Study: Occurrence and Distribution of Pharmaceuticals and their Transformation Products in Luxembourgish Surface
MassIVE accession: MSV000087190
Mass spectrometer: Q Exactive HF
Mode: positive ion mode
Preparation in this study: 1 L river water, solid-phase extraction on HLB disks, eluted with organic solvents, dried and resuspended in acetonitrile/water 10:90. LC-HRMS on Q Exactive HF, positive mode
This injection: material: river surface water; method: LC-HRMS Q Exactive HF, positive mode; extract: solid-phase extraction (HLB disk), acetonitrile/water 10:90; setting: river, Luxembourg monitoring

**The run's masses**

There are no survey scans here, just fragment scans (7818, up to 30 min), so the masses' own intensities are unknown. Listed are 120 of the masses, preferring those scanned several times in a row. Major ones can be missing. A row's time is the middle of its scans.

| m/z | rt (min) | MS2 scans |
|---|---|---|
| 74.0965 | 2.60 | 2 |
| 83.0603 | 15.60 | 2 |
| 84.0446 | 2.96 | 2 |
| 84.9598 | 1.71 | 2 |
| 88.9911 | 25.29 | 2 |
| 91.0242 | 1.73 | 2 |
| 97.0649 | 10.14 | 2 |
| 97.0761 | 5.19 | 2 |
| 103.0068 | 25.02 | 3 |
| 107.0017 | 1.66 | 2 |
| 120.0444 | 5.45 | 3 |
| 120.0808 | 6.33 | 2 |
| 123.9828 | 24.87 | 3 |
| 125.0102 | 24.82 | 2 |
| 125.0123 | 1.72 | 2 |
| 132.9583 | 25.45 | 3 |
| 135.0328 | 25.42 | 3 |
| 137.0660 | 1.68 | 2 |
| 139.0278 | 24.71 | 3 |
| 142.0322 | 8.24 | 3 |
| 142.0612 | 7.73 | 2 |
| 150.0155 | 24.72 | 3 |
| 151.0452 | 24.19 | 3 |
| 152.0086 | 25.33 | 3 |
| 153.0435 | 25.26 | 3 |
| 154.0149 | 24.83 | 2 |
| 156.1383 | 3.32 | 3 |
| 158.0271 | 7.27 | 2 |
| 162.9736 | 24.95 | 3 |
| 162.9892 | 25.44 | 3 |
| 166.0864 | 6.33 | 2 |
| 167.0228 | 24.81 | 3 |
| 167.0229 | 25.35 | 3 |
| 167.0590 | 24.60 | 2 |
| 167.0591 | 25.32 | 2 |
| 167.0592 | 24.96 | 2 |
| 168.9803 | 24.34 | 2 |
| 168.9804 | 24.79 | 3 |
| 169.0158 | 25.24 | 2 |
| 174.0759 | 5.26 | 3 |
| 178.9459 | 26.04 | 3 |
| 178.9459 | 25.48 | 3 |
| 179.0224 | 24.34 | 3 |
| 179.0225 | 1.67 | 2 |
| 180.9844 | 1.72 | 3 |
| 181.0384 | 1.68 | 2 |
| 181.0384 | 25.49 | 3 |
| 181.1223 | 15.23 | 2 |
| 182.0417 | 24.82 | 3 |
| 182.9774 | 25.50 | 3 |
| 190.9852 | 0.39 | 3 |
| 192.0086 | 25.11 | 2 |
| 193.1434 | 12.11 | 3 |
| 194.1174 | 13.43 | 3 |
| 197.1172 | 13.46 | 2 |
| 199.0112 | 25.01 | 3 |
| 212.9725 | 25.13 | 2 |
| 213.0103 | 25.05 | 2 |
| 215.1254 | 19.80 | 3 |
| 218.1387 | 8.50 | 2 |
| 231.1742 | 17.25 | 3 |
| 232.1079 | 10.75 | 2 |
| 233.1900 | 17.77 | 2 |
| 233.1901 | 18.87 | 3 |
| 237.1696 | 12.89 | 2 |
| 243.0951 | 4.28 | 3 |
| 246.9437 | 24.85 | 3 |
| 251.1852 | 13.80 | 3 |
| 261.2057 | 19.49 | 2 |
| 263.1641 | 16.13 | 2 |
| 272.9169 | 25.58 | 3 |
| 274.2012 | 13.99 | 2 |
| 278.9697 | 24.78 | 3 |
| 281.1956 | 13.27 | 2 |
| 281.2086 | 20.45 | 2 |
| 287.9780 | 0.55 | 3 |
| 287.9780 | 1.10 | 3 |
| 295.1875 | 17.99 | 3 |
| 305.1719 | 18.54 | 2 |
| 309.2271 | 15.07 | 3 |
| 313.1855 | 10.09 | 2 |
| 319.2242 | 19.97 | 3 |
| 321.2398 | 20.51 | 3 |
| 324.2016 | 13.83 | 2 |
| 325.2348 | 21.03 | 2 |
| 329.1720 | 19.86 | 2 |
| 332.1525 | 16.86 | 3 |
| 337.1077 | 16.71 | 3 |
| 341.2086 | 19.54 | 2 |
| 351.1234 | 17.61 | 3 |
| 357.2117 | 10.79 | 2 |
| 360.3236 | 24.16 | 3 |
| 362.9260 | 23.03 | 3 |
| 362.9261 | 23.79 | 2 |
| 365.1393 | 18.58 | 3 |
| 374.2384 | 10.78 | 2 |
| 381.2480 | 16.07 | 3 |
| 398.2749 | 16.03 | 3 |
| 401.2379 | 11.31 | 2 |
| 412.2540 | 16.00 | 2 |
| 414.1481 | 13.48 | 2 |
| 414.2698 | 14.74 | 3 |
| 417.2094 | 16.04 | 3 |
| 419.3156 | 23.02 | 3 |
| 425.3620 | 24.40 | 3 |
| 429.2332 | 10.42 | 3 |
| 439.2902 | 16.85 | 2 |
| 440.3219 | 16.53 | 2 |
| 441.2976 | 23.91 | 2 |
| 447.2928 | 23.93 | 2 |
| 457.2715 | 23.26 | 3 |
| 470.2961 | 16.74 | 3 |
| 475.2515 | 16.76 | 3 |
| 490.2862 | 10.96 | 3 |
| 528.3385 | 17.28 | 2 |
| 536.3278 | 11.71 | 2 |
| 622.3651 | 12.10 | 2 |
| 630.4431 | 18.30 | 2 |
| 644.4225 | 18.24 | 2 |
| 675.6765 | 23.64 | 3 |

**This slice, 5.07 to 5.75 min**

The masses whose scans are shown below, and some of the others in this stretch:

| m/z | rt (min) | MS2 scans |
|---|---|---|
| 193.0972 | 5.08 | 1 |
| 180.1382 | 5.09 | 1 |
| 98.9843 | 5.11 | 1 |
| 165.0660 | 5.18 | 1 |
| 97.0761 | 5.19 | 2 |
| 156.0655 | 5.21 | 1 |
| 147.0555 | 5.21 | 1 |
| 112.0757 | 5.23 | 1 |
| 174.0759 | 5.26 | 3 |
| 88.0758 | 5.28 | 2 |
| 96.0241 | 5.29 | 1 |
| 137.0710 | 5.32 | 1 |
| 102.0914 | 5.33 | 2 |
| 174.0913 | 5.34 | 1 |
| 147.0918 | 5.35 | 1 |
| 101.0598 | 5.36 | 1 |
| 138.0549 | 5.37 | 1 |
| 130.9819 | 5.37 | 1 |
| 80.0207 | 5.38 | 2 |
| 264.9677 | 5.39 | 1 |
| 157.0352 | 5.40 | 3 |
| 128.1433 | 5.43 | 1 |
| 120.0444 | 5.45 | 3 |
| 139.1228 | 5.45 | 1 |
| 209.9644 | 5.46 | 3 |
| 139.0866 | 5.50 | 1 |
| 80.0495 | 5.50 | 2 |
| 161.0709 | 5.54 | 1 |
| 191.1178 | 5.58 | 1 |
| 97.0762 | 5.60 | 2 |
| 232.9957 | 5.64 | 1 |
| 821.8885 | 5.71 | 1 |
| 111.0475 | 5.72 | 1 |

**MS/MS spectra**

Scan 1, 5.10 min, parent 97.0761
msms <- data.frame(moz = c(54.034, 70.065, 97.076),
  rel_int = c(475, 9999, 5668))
Ion C5H9N2+, likely [M+H]+ of C5H8N2; structure open. Estimated probability 0.92.
Peak assignments:
  54.034: C3H4N+ (C2H5N lost)
  70.065: C4H8N+ (HCN lost)
  97.076: precursor
Chance of each structure for C5H8N2 [M+H]+:
  pyrrolidine-2-carbonitrile, N#CC1CCCN1 (0.30)
  other (0.70)

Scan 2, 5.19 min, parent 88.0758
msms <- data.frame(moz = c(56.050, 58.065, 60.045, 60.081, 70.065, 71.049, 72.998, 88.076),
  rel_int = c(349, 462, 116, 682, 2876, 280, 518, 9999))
Ion C4H10NO+, likely [M+H]+ of C4H9NO; structure open. A better scan would help confirm this. Estimated probability 0.93.
Peak assignments:
  56.050: C3H6N+ (CH4O lost)
  58.065: C3H8N+ (CH2O lost)
  60.045: C2H6NO+ (C2H4 lost)
  60.081: C3H10N+ (CO lost)
  70.065: C4H8N+ (H2O lost)
  71.049: C4H7O+ (NH3 lost)
  88.076: precursor
Chance of each structure for C4H9NO [M+H]+:
  2-(1-Aziridinyl)ethanol, OCCN1CC1 (0.17)
  butanal oxime, CCCC=NO (0.03)
  N-propylformamide, CCCNC=O (0.03)
  other (0.77)

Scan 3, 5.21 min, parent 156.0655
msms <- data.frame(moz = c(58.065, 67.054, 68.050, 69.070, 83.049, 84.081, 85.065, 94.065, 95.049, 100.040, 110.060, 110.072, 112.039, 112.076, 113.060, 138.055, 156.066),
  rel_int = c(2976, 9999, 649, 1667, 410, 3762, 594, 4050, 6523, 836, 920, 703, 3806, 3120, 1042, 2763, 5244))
The ion is C7H10NO3+. Estimated probability 0.98.
Peak assignments:
  58.065: C3H8N+ (C4H2O3 lost)
  67.054: C5H7+ (C2H3NO3 lost)
  68.050: C4H6N+ (C3H4O3 lost)
  69.070: C5H9+ (C2HNO3 lost)
  83.049: C5H7O+ (C2H3NO2 lost)
  84.081: C5H10N+ (C2O3 lost)
  85.065: C5H9O+ (C2HNO2 lost)
  94.065: C6H8N+ (CH2O3 lost)
  95.049: C6H7O+ (CH3NO2 lost)
  100.040: C4H6NO2+ (C3H4O lost)
  110.060: C6H8NO+ (CH2O2 lost)
  112.039: C5H6NO2+ (C2H4O lost)
  112.076: C6H10NO+ (CO2 lost)
  113.060: C6H9O2+ (HNCO lost)
  138.055: C7H8NO2+ (H2O lost)
  156.066: precursor

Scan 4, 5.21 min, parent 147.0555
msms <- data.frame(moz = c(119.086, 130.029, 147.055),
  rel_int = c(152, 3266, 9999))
The ion is C8H7N2O+. Estimated probability 0.99.

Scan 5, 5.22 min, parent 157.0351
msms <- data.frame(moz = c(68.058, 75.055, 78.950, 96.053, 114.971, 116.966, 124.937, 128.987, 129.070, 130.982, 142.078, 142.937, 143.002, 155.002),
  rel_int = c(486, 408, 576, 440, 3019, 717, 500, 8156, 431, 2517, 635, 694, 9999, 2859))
Tentative composition C4H13O2S2+. This ion alone may not settle the call.

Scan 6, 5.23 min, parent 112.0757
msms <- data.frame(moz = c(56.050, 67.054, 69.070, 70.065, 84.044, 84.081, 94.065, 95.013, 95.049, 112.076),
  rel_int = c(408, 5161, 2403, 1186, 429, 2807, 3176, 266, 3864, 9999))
The ion is C6H10NO+. Estimated probability 1.00.
Peak assignments:
  56.050: C3H6N+ (C3H4O lost)
  67.054: C5H7+ (CH3NO lost)
  69.070: C5H9+ (HNCO lost)
  70.065: C4H8N+ (C2H2O lost)
  84.044: C4H6NO+ (C2H4 lost)
  84.081: C5H10N+ (CO lost)
  94.065: C6H8N+ (H2O lost)
  95.049: C6H7O+ (NH3 lost)
  112.076: precursor

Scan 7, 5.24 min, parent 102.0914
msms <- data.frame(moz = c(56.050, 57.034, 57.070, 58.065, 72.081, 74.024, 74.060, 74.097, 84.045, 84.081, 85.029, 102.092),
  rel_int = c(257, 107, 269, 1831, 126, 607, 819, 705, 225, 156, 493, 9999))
The ion is C5H12NO+. Estimated probability 1.00.
Peak assignments:
  56.050: C3H6N+ (C2H6O lost)
  57.034: C3H5O+ (C2H7N lost)
  57.070: C4H9+ (CH3NO lost)
  58.065: C3H8N+ (C2H4O lost)
  72.081: C4H10N+ (CH2O lost)
  74.060: C3H8NO+ (C2H4 lost)
  74.097: C4H12N+ (CO lost)
  84.081: C5H10N+ (H2O lost)
  102.092: precursor

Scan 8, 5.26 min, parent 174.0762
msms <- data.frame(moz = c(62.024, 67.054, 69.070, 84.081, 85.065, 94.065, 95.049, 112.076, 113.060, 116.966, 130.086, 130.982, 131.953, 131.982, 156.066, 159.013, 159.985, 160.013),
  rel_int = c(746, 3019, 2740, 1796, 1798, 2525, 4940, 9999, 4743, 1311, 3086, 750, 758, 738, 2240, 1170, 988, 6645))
The ion is C7H12NO4+. This ion alone may not settle the call. Estimated probability 0.96.
Peak assignments:
  62.024: CH4NO2+
  67.054: C5H7+
  69.070: C5H9+
  84.081: C5H10N+ (C2H2O4 lost)
  85.065: C5H9O+ (C2H3NO3 lost)
  94.065: C6H8N+ (CH4O4 lost)
  95.049: C6H7O+ (CH5NO3 lost)
  112.076: C6H10NO+ (CH2O3 lost)
  113.060: C6H9O2+ (CH3NO2 lost)
  130.086: C6H12NO2+ (CO2 lost)
  156.066: C7H10NO3+ (H2O lost)

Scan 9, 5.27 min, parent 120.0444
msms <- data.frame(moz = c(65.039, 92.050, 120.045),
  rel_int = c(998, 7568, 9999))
C7H7NO2, seen as [M+H-H2O]+; assigned to 2-Aminobenzoic acid, Nc1ccccc1C(=O)O. Estimated probability 0.93.
Peak assignments:
  65.039: C5H5+ (C2HNO lost)
  92.050: C6H6N+ (CO lost)
  120.045: precursor
Chance of each structure for C7H7NO2 [M+H-H2O]+:
  2-Aminobenzoic acid, Nc1ccccc1C(=O)O (0.93)
  other (0.07)

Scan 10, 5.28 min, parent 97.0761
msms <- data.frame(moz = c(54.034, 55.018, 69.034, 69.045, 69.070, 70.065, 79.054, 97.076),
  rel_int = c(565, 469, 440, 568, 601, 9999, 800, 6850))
Ion C5H9N2+, likely [M+H]+ of C5H8N2; structure open. Estimated probability 0.92.
Peak assignments:
  54.034: C3H4N+ (C2H5N lost)
  69.045: C3H5N2+ (C2H4 lost)
  70.065: C4H8N+ (HCN lost)
  97.076: precursor
Chance of each structure for C5H8N2 [M+H]+:
  pyrrolidine-2-carbonitrile, N#CC1CCCN1 (0.30)
  other (0.70)

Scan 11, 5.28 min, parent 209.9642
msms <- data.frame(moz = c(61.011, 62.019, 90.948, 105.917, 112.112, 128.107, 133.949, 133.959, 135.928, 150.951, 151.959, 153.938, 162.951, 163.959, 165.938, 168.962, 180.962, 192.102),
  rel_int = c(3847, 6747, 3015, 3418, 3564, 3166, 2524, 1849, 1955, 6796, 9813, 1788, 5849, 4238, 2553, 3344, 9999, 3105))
Likely inorganic or metal-containing ion. Estimated probability 0.80.

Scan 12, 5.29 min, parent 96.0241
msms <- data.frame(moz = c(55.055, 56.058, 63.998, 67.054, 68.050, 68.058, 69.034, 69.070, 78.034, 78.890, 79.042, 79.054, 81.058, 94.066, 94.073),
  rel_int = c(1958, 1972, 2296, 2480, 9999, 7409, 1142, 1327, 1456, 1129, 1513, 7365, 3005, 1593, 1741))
Precursor loses CH4O to 63.998. No formula scored well. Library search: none.

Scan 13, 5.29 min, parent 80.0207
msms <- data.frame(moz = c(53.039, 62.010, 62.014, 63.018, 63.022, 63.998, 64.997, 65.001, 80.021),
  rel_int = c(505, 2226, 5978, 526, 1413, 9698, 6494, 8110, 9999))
Precursor loses H2O to 62.010. No formula scored well. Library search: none.

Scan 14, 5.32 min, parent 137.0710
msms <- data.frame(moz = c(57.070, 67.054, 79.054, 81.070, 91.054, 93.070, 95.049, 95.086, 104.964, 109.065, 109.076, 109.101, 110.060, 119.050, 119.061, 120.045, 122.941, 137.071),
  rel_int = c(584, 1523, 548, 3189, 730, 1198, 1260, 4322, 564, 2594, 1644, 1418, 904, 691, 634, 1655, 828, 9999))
The ion is C7H9N2O+.

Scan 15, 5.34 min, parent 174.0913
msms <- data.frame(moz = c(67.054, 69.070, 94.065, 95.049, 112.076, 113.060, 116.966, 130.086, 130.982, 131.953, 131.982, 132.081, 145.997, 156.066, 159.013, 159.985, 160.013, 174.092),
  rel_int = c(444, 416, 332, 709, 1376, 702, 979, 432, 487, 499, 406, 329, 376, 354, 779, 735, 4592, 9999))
Low-mass fragments fit 132.081 C9H10N+, 95.049 C6H7O+, 94.065 C6H8N+, 67.054 C5H7+. No formula scored well. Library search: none.

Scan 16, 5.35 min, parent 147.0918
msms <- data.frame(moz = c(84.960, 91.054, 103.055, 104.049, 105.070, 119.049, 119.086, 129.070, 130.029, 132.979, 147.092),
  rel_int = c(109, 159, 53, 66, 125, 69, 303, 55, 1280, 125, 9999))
Tentative composition C9H11N2+.

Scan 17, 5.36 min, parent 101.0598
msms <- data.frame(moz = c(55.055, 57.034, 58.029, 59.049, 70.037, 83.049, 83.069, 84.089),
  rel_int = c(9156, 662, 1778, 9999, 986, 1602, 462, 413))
Ion C5H9O2+, likely [M+H]+ of C5H8O2; structure open. Estimated probability 1.00.
Peak assignments:
  55.055: C4H7+ (CH2O2 lost)
  57.034: C3H5O+ (C2H4O lost)
  59.049: C3H7O+ (C2H2O lost)
  83.049: C5H7O+ (H2O lost)
Chance of each structure for C5H8O2 [M+H]+:
  5-valerolactone, O=C1CCCCO1 (0.13)
  Gamma-Valerolactone, CC1CCC(=O)O1 (0.07)
  Glutaraldehyde, O=CCCCC=O (0.05)
  Acetylacetone, CC(=O)CC(C)=O (0.04)
  other (0.71)

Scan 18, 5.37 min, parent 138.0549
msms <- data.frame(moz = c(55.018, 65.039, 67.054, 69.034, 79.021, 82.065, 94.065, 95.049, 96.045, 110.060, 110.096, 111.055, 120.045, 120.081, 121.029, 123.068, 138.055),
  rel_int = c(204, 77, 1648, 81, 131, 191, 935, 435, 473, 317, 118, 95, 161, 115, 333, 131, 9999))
The ion is C7H8NO2+. Estimated probability 1.00.
Peak assignments:
  55.018: C3H3O+ (C4H5NO lost)
  65.039: C5H5+ (C2H3NO2 lost)
  67.054: C5H7+ (C2HNO2 lost)
  69.034: C4H5O+ (C3H3NO lost)
  82.065: C5H8N+ (C2O2 lost)
  94.065: C6H8N+ (CO2 lost)
  95.049: C6H7O+ (HNCO lost)
  96.045: C5H6NO+ (C2H2O lost)
  110.060: C6H8NO+ (CO lost)
  120.045: C7H6NO+ (H2O lost)
  121.029: C7H5O2+ (NH3 lost)
  138.055: precursor

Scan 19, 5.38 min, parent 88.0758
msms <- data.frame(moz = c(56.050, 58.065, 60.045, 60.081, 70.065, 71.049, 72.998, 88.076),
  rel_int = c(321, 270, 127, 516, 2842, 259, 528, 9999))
Ion C4H10NO+, likely [M+H]+ of C4H9NO; structure open. Estimated probability 0.92.
Peak assignments:
  56.050: C3H6N+ (CH4O lost)
  58.065: C3H8N+ (CH2O lost)
  60.045: C2H6NO+ (C2H4 lost)
  60.081: C3H10N+ (CO lost)
  70.065: C4H8N+ (H2O lost)
  71.049: C4H7O+ (NH3 lost)
  88.076: precursor
Chance of each structure for C4H9NO [M+H]+:
  3-iminobutan-2-ol, CC(=N)C(C)O (0.07)
  4-iminobutan-2-ol, CC(O)CC=N (0.07)
  4-iminobutan-1-ol, N=CCCCO (0.05)
  other (0.81)

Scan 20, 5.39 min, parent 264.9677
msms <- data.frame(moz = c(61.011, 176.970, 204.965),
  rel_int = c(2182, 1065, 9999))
Likely inorganic or metal-containing ion. Estimated probability 0.80.

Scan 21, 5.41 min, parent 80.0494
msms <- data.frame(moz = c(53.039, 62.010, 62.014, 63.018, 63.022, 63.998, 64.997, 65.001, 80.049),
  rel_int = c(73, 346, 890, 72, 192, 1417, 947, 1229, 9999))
Tentative composition C5H6N+.

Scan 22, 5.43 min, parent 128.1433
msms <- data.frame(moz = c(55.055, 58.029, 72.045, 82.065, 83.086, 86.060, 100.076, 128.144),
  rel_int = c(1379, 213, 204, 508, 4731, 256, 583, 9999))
The ion is C8H18N+. Estimated probability 1.00.
Peak assignments:
  55.055: C4H7+ (C4H11N lost)
  83.086: C6H11+ (C2H7N lost)
  128.144: precursor

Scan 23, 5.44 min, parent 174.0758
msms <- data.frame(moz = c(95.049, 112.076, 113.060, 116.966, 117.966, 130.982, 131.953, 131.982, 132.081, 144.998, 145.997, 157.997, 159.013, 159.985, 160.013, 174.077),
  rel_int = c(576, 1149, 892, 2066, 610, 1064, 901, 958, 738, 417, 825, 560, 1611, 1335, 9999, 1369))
Low-mass fragments fit 113.060 C6H9O2+, 112.076 C6H10NO+, 95.049 C6H7O+. No formula scored well. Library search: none.

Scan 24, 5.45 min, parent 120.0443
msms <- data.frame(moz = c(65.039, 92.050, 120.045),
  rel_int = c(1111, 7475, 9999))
Ion C7H6NO+, likely [M+H]+ of C7H5NO; structure open. Estimated probability 0.98.
Peak assignments:
  65.039: C5H5+ (C2HNO lost)
  92.050: C6H6N+ (CO lost)
  120.045: precursor
Chance of each structure for C7H5NO [M+H]+:
  2-Hydroxybenzonitrile, N#Cc1ccccc1O (0.48)
  4-Hydroxybenzonitrile, N#Cc1ccc(O)cc1 (0.16)
  Anthranil, c1ccc2nocc2c1 (0.04)
  other (0.32)

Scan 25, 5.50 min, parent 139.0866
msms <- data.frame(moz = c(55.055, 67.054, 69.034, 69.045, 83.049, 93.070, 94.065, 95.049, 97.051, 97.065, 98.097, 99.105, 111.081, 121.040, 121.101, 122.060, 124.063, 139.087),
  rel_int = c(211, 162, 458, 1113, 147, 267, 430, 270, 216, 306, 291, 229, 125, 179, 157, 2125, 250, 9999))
Ion C7H11N2O+, likely [M+H]+ of C7H10N2O; structure open. Estimated probability 0.86.
Peak assignments:
  55.055: C4H7+ (C3H4N2O lost)
  67.054: C5H7+ (C2H4N2O lost)
  69.034: C4H5O+ (C3H6N2 lost)
  69.045: C3H5N2+ (C4H6O lost)
  83.049: C5H7O+ (C2H4N2 lost)
  94.065: C6H8N+ (CH3NO lost)
  95.049: C6H7O+ (CH4N2 lost)
  97.065: C6H9O+ (CH2N2 lost)
  122.060: C7H8NO+ (NH3 lost)
  139.087: precursor

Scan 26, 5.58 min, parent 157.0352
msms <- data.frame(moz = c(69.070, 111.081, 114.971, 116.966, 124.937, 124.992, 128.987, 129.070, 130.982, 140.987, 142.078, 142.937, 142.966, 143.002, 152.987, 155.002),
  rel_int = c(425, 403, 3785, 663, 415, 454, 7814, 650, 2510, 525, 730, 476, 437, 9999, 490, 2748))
Tentative composition C4H13O2S2+. This ion alone may not settle the call.

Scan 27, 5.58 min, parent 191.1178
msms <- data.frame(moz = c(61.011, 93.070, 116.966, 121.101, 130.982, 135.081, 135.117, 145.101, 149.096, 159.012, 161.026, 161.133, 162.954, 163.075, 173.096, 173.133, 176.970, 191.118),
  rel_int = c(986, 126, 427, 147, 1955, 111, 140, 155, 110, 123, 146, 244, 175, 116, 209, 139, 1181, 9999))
Low-mass fragments fit 149.096 C10H13O+, 145.101 C11H13+, 135.117 C10H15+, 135.081 C9H11O+, 121.101 C9H13+, 93.070 C7H9+. No formula scored well. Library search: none.

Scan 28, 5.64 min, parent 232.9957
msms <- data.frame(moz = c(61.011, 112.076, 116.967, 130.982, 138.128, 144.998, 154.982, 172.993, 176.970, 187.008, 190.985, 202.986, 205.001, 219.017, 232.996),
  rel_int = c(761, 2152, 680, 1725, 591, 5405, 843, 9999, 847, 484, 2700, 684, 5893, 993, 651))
Precursor loses CO to 205.001, C2H2O to 190.985. No formula scored well. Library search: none.

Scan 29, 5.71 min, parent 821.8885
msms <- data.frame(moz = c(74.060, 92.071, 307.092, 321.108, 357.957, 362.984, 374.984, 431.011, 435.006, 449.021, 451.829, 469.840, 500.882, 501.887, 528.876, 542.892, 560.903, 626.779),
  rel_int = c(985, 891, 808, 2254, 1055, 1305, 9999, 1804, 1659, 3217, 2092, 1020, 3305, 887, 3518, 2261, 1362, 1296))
The ion is C30H19Br2ClF3N3NaO6S+. Estimated probability 1.00. Likely class: Benzene and substituted derivatives.
Peak assignments:
  74.060: C3H8NO+
  92.071: C3H10NO2+

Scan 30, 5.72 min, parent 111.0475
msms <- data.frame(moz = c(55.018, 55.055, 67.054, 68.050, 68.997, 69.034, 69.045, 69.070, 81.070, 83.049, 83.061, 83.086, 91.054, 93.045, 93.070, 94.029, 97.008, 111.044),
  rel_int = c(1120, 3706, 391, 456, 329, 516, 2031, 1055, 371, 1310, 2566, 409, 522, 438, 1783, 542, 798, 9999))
No formula scored well. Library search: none.

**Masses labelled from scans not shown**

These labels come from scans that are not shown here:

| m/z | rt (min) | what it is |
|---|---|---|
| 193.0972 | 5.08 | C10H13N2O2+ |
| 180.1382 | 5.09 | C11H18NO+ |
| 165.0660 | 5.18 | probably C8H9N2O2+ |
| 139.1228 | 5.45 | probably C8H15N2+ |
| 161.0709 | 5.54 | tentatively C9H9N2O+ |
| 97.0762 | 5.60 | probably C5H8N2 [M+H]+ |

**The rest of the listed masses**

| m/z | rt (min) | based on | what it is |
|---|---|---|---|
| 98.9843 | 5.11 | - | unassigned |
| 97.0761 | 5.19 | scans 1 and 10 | probably C5H8N2 [M+H]+ |
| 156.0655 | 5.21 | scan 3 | C7H10NO3+ |
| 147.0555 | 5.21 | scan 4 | C8H7N2O+ |
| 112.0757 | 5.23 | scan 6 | C6H10NO+ |
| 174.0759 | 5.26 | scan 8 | probably C7H12NO4+ |
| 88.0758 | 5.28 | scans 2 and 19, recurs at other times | probably C4H9NO [M+H]+ (perhaps background, or a peak's tail) |
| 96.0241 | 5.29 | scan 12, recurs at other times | unassigned (perhaps background, or a peak's tail) |
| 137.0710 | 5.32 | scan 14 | probably C7H9N2O+ |
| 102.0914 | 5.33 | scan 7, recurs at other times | C5H12NO+ (perhaps background, or a peak's tail) |
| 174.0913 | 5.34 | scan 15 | unassigned |
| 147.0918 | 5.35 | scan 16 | tentatively C9H11N2+ |
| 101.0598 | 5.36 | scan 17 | probably C5H8O2 [M+H]+ |
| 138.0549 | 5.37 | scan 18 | C7H8NO2+ |
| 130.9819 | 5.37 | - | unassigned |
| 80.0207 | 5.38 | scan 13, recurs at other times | unassigned (perhaps background, or a peak's tail) |
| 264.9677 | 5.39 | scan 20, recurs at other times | probably an inorganic or metal-containing ion (perhaps background, or a peak's tail) |
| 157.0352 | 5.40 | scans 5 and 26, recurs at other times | tentatively C4H13O2S2+ (perhaps background, or a peak's tail) |
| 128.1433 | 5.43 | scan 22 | C8H18N+ |
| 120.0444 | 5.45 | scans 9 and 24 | 2-Aminobenzoic acid, C7H7NO2 [M+H-H2O]+ |
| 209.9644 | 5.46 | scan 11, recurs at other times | probably an inorganic or metal-containing ion (perhaps background, or a peak's tail) |
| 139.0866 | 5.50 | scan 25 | probably C7H10N2O [M+H]+ |
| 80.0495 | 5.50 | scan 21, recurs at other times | tentatively C5H6N+ (perhaps background, or a peak's tail) |
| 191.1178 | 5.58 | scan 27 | unassigned |
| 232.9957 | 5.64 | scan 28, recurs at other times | unassigned (perhaps background, or a peak's tail) |
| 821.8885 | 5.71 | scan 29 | C30H19Br2ClF3N3NaO6S+ |
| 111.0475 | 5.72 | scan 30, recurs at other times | unassigned (perhaps background, or a peak's tail) |